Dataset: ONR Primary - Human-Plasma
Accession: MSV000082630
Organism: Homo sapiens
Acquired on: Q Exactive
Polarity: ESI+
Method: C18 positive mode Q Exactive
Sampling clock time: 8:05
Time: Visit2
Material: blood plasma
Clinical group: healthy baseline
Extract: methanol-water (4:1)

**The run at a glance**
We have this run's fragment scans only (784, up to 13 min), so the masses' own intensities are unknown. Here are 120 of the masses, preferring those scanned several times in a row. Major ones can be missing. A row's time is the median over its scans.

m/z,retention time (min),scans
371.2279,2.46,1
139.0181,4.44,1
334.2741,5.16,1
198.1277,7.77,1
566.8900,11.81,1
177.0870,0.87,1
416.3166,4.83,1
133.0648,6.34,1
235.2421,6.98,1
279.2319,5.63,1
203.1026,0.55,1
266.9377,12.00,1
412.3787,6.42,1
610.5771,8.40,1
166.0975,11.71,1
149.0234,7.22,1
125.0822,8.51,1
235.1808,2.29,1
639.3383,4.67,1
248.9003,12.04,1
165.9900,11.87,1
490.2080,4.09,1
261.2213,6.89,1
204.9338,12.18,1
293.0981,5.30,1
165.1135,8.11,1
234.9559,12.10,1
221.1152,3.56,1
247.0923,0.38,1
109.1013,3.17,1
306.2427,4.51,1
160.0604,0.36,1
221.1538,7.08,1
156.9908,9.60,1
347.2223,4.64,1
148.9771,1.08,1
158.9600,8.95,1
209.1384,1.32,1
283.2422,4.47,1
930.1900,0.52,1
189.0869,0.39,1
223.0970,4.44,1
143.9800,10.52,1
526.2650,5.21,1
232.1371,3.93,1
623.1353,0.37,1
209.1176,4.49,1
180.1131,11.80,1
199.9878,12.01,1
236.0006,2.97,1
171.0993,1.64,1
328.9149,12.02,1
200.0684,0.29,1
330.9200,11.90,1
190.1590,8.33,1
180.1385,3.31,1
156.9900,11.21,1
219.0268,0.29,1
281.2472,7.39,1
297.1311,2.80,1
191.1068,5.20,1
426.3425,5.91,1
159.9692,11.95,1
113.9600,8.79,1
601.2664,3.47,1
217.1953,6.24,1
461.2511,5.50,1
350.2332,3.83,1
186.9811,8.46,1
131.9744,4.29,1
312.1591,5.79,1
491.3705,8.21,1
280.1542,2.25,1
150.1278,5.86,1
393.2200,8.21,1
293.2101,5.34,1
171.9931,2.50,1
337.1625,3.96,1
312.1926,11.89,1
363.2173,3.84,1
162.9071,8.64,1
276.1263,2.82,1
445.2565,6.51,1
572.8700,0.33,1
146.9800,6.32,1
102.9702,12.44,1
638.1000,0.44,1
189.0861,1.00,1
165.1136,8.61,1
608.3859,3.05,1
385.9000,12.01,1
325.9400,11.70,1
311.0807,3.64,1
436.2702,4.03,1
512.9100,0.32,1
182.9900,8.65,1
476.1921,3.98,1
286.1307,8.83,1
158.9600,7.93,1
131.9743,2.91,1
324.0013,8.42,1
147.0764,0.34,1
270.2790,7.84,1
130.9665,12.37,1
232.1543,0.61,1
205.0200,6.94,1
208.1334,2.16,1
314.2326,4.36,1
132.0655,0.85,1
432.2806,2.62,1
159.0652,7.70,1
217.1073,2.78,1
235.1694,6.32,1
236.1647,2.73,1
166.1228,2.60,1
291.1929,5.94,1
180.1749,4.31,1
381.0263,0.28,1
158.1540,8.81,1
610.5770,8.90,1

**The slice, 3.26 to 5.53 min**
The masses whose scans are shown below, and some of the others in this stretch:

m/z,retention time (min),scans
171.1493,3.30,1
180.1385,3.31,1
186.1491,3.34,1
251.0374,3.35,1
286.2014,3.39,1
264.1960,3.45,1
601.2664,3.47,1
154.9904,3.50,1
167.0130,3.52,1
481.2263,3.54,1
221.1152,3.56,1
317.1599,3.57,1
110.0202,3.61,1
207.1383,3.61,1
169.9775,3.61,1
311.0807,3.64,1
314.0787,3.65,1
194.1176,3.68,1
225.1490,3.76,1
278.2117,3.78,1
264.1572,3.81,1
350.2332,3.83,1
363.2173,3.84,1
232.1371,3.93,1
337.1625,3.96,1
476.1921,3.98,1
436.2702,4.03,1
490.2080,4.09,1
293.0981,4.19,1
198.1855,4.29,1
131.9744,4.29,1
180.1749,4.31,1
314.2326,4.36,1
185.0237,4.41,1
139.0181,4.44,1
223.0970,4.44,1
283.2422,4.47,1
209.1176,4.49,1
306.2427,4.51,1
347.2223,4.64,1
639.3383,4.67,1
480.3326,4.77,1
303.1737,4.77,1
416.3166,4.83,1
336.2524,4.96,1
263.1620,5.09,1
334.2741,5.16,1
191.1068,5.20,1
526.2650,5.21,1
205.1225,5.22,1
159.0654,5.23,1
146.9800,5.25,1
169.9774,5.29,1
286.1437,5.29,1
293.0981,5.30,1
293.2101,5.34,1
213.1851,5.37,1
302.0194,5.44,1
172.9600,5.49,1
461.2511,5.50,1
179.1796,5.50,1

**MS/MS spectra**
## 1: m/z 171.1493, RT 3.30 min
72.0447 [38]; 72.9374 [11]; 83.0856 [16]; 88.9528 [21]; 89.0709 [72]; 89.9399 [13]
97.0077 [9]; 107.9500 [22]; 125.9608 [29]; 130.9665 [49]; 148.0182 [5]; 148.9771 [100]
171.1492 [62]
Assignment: Best ion formula, uncertain: C9H19N2O+. Some main peaks are unassigned, so the spectrum may be mixed.

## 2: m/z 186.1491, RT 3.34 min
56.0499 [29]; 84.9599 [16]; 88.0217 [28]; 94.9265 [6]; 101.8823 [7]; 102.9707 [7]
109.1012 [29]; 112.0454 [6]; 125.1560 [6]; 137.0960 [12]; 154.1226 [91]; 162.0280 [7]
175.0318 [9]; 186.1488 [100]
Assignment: Best ion formula, uncertain: C10H20NO2+. The call may need more than this one scan. (p = 0.80).
Fragment ions:
186.1488 C10H20NO2+ precursor
154.1226 C9H16NO+ loss of CH4O
137.0960 C9H13O+
109.1012 C8H13+ loss of C2H7NO2
56.0499 C3H6N+
Possible structures for C10H19NO2 [M+H]+ (probability):
methyl 2-[1-(aminomethyl)cyclohexyl]acetate, COC(=O)CC1(CN)CCCCC1, p=36%
something else, p=64%

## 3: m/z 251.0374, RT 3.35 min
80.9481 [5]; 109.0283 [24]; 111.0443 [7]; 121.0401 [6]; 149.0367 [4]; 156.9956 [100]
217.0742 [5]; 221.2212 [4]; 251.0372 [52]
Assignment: [M+H]+ of C12H10O4S, probably Bisphenol S, O=S(=O)(c1ccc(O)cc1)c1ccc(O)cc1. (p = 0.77). Likely class: Benzene and substituted derivatives.
Fragment ions:
251.0372 C12H11O4S+ precursor
156.9956 C6H5O3S+ (*S(=O)(=O)c1ccc(O)cc1)
111.0443 C6H7O2+
109.0283 C6H5O2+
Possible structures for C12H10O4S [M+H]+ (probability):
Bisphenol S, O=S(=O)(c1ccc(O)cc1)c1ccc(O)cc1, p=77%
something else, p=23%

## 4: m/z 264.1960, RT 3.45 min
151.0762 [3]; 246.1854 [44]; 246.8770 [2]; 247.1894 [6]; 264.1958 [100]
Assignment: Ion C16H26NO2+, likely [M+H]+ of C16H25NO2; structure open. (p = 0.73).
Fragment ions:
264.1958 C16H26NO2+ precursor
246.1854 C16H24NO+ loss of H2O
151.0762 C9H11O2+
Possible structures for C16H25NO2 [M+H]+ (probability):
Fawcettimine, CC1CC2CC(=O)C3CCCN4CCCC23C4(O)C1, p=25%
Lycodoline, CC1CC2CC(=O)C3CCCN4CCCC2(O)C34C1, p=10%
CC1CCC2(O)N3CCCC4C(=O)CC1C42CCC3, p=7%
something else, p=58%

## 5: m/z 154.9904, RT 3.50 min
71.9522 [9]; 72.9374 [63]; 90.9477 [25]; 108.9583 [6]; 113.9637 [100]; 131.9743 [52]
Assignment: Reads as inorganic or metal-containing ion. (p = 0.80)

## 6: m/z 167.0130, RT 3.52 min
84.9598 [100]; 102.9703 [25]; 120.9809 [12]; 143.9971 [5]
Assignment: Reads as inorganic or metal-containing ion. (p = 0.80)

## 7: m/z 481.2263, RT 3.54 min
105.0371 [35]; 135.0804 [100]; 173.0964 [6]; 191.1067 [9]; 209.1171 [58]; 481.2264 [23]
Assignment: Best ion formula, uncertain: C25H37O7S+. (p = 0.57).
Fragment ions:
481.2264 C25H37O7S+ precursor
209.1171 C12H17O3+
191.1067 C12H15O2+
173.0964 C12H13O+
135.0804 C9H11O+
105.0371 C4H9OS+
Possible structures for C25H36O7S [M+H]+ (probability):
CSCC(O)COCC(O)COc1ccc(C(C)(C)c2ccc(OCC(O)CO)cc2)cc1 (in silico), p=14%
something else, p=86%

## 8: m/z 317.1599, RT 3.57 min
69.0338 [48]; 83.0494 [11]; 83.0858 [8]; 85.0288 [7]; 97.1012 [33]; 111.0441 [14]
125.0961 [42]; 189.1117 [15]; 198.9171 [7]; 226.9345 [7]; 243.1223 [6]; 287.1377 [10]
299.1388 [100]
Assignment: Best ion formula, uncertain: C15H25O7+. This ion alone may not settle the call. (p = 0.88).
Fragment ions:
243.1223 C12H19O5+ loss of C3H6O2
189.1117 C9H17O4+
125.0961 C8H13O+
111.0441 C6H7O2+
97.1012 C7H13+
85.0288 C4H5O2+
83.0858 C6H11+
83.0494 C5H7O+
69.0338 C4H5O+

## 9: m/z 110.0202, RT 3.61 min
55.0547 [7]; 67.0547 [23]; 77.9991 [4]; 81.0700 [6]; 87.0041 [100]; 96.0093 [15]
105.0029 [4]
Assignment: Reads as inorganic or metal-containing ion. This scan alone may not settle the call. (p = 0.90)

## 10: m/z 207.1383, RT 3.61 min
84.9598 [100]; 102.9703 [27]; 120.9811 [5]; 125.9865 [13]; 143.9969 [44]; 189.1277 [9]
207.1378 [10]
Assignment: Best ion formula, uncertain: C13H19O2+. This ion alone may not settle the call. Some main peaks are unassigned, so the spectrum may be mixed.

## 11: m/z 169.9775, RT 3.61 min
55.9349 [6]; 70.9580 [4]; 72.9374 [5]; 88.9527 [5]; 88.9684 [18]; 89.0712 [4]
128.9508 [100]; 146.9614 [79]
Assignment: Reads as inorganic or metal-containing ion. (p = 0.80)

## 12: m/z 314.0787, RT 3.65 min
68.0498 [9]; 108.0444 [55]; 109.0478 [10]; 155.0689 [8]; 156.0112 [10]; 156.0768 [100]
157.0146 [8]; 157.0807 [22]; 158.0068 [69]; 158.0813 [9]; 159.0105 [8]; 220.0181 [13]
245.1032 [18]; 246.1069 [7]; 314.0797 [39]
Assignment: Low-mass fragments fit 156.0768 C6H10N3O2+, 108.0444 C6H6NO+, 68.0498 C4H6N+. No confident formula. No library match.

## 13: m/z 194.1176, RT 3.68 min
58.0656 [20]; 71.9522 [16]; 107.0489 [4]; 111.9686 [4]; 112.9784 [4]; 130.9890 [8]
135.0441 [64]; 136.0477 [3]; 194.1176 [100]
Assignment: Ion C11H16NO2+, likely [M]+ of C11H16NO2; structure open. (p = 0.81).
Fragment ions:
194.1176 C11H16NO2+ precursor
135.0441 C8H7O2+ loss of C3H9N
107.0489 C7H7O+ loss of C4H9NO
58.0656 C3H8N+
Possible structures for C11H16NO2 [M]+ (probability):
(4-carboxyphenyl)methyl-trimethylazanium, C[N+](C)(C)Cc1ccc(C(=O)O)cc1, p=48%
(3-carboxyphenyl)methyl-trimethylazanium, C[N+](C)(C)Cc1cccc(C(=O)O)c1, p=3%
something else, p=49%

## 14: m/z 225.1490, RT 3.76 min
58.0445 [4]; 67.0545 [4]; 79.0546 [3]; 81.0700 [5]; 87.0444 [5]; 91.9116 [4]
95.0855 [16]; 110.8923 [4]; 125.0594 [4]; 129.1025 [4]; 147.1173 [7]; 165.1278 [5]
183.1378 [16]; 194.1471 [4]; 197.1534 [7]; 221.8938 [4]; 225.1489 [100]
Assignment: Losses from the precursor: CO to 197.1534, C2H2O to 183.1378, C2H4O2 to 165.1278. Formula candidates: C13H21O3+ 0.63. Assuming C13H21O3+: assigned ions: 197.1534 C12H21O2+, 183.1378 C11H19O2+, 165.1278 C11H17O+, 147.1173 C11H15+, 125.0594 C7H9O2+, 95.0855 C7H11+, 87.0444 C4H7O2+, 81.0700 C6H9+, 79.0546 C6H7+, 67.0545 C5H7+. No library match.

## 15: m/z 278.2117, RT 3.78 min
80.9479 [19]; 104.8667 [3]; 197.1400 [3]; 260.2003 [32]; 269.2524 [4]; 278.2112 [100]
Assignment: Ion C17H28NO2+, likely [M+H]+ of C17H27NO2; structure open. (p = 0.70).
Fragment ions:
278.2112 C17H28NO2+ precursor
260.2003 C17H26NO+ loss of H2O
Possible structures for C17H27NO2 [M+H]+ (probability):
CC1CC(O)C23CC4CN(C)CCC4C2C(=O)CC3C1, p=9%
CC1CC2CC(=O)C3CCCN4CCCCC23C4(O)C1, p=4%
something else, p=87%

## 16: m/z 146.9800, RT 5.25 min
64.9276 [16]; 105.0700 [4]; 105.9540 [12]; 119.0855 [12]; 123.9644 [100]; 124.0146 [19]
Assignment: Reads as inorganic or metal-containing ion. This scan alone may not settle the call. (p = 0.76)

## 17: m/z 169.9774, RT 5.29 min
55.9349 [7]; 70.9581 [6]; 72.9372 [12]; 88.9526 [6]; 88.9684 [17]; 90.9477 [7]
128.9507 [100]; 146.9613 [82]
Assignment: Reads as inorganic or metal-containing ion. (p = 0.80)

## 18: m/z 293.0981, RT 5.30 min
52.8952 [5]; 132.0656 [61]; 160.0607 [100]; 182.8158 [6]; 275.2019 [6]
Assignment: [M+H]+ of C10H16N2O8, probably EDTA, O=C(O)CN(CCN(CC(=O)O)CC(=O)O)CC(=O)O. (p = 0.74). Likely class: Carboxylic acids and derivatives.
Fragment ions:
160.0607 C6H10NO4+ (*CCN(CC(=O)O)CC(=O)O)
132.0656 C5H10NO3+
Possible structures for C10H16N2O8 [M+H]+ (probability):
EDTA, O=C(O)CN(CCN(CC(=O)O)CC(=O)O)CC(=O)O, p=74%
O=CC(O)N(CCN(CC(=O)O)CC(=O)O)CC(=O)O, p=6%
O=COCN(CCN(CC(=O)O)CC(=O)O)CC(=O)O, p=5%
CC(=O)ON(CCN(CC(=O)O)CC(=O)O)CC(=O)O, p=5%
something else, p=10%

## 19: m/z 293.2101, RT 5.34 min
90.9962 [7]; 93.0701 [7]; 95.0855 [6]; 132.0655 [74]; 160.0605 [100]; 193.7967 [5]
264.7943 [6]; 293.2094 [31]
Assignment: Low-mass fragments fit 95.0855 C7H11+, 93.0701 C7H9+. No confident formula. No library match.

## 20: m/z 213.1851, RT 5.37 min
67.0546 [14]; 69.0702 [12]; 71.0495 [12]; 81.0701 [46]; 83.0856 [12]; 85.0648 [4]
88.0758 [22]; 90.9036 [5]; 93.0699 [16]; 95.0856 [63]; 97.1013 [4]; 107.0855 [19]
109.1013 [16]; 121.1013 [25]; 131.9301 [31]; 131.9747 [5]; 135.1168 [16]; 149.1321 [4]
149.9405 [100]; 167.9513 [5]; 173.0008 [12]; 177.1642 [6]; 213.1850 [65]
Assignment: Ion C13H25O2+, likely [M+H]+ of C13H24O2; structure open. (p = 0.88).
Fragment ions:
213.1850 C13H25O2+ precursor
177.1642 C13H21+ loss of 2 H2O
149.1321 C11H17+
135.1168 C10H15+
109.1013 C8H13+
107.0855 C8H11+
97.1013 C7H13+
95.0856 C7H11+
93.0699 C7H9+
85.0648 C5H9O+
83.0856 C6H11+
81.0701 C6H9+
71.0495 C4H7O+
69.0702 C5H9+
67.0546 C5H7+

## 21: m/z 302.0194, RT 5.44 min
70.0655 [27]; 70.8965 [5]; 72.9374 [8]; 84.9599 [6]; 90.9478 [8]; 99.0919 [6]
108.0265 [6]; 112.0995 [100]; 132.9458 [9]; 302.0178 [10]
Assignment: Reads as inorganic or metal-containing ion. This scan alone may not settle the call. (p = 0.76)

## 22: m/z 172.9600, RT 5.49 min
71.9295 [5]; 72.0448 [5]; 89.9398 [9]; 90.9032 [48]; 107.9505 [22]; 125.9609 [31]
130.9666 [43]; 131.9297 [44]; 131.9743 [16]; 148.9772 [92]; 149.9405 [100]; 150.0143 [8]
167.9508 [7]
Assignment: Reads as inorganic or metal-containing ion. (p = 0.80)

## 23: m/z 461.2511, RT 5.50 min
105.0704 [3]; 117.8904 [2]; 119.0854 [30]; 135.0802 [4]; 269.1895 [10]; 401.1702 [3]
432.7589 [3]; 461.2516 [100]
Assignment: Best ion formula, uncertain: C24H38NaO7+. This scan alone may not settle the call. (p = 0.71).
Fragment ions:
461.2516 C24H38NaO7+ precursor
269.1895 C19H25O+
135.0802 C9H11O+
119.0854 C9H11+
105.0704 C8H9+

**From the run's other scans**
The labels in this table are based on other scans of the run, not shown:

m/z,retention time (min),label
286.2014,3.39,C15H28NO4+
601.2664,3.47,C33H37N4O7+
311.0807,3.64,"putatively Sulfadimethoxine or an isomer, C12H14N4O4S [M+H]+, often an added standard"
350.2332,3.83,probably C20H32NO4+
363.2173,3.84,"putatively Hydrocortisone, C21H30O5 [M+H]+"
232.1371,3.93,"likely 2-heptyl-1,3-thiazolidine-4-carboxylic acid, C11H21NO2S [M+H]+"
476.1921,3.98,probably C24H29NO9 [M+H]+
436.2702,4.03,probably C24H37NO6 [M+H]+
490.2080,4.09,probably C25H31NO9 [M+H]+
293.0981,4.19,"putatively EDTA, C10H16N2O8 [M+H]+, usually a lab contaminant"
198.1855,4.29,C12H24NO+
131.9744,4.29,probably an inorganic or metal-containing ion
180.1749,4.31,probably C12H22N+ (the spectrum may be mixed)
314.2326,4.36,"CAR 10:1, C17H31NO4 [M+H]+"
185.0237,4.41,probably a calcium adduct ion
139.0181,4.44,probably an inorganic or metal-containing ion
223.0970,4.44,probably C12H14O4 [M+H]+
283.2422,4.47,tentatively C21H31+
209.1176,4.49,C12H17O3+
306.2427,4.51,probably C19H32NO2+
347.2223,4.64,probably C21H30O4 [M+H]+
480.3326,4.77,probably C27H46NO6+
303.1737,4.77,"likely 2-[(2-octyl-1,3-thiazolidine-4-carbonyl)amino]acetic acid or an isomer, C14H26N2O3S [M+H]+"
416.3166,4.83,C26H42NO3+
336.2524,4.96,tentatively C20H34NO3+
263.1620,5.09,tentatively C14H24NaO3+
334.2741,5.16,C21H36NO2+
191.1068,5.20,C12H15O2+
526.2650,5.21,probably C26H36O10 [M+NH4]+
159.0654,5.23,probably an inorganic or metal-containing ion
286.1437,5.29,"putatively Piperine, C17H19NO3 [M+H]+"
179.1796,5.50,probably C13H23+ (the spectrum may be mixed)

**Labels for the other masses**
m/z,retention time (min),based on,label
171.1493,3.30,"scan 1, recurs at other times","tentatively C9H19N2O+ (the spectrum may be mixed) (perhaps background, or a peak's tail)"
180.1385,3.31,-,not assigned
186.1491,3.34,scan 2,tentatively C10H20NO2+
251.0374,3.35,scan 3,"likely Bisphenol S, C12H10O4S [M+H]+, usually a lab contaminant"
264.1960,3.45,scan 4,probably C16H25NO2 [M+H]+
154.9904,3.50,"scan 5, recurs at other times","probably an inorganic or metal-containing ion (perhaps background, or a peak's tail)"
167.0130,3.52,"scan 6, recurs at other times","probably an inorganic or metal-containing ion (perhaps background, or a peak's tail)"
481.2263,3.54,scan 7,tentatively C25H37O7S+
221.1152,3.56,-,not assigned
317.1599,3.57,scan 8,tentatively C15H25O7+
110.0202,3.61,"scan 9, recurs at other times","probably an inorganic or metal-containing ion (perhaps background, or a peak's tail)"
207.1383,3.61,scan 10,tentatively C13H19O2+ (the spectrum may be mixed)
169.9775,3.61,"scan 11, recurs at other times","probably an inorganic or metal-containing ion (perhaps background, or a peak's tail)"
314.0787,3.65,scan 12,not assigned
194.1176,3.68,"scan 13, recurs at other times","probably C11H16NO2 [M]+ (perhaps background, or a peak's tail)"
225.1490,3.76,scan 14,not assigned
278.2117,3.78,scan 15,probably C17H27NO2 [M+H]+
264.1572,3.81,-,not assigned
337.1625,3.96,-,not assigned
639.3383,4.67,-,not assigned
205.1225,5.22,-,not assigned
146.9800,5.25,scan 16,probably an inorganic or metal-containing ion
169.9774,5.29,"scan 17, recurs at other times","probably an inorganic or metal-containing ion (perhaps background, or a peak's tail)"
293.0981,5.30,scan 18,"likely EDTA, C10H16N2O8 [M+H]+, usually a lab contaminant"
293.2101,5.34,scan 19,not assigned
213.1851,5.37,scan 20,probably C13H24O2 [M+H]+
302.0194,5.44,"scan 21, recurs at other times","probably an inorganic or metal-containing ion (perhaps background, or a peak's tail)"
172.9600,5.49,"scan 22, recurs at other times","probably an inorganic or metal-containing ion (perhaps background, or a peak's tail)"
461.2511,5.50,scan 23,tentatively C24H38NaO7+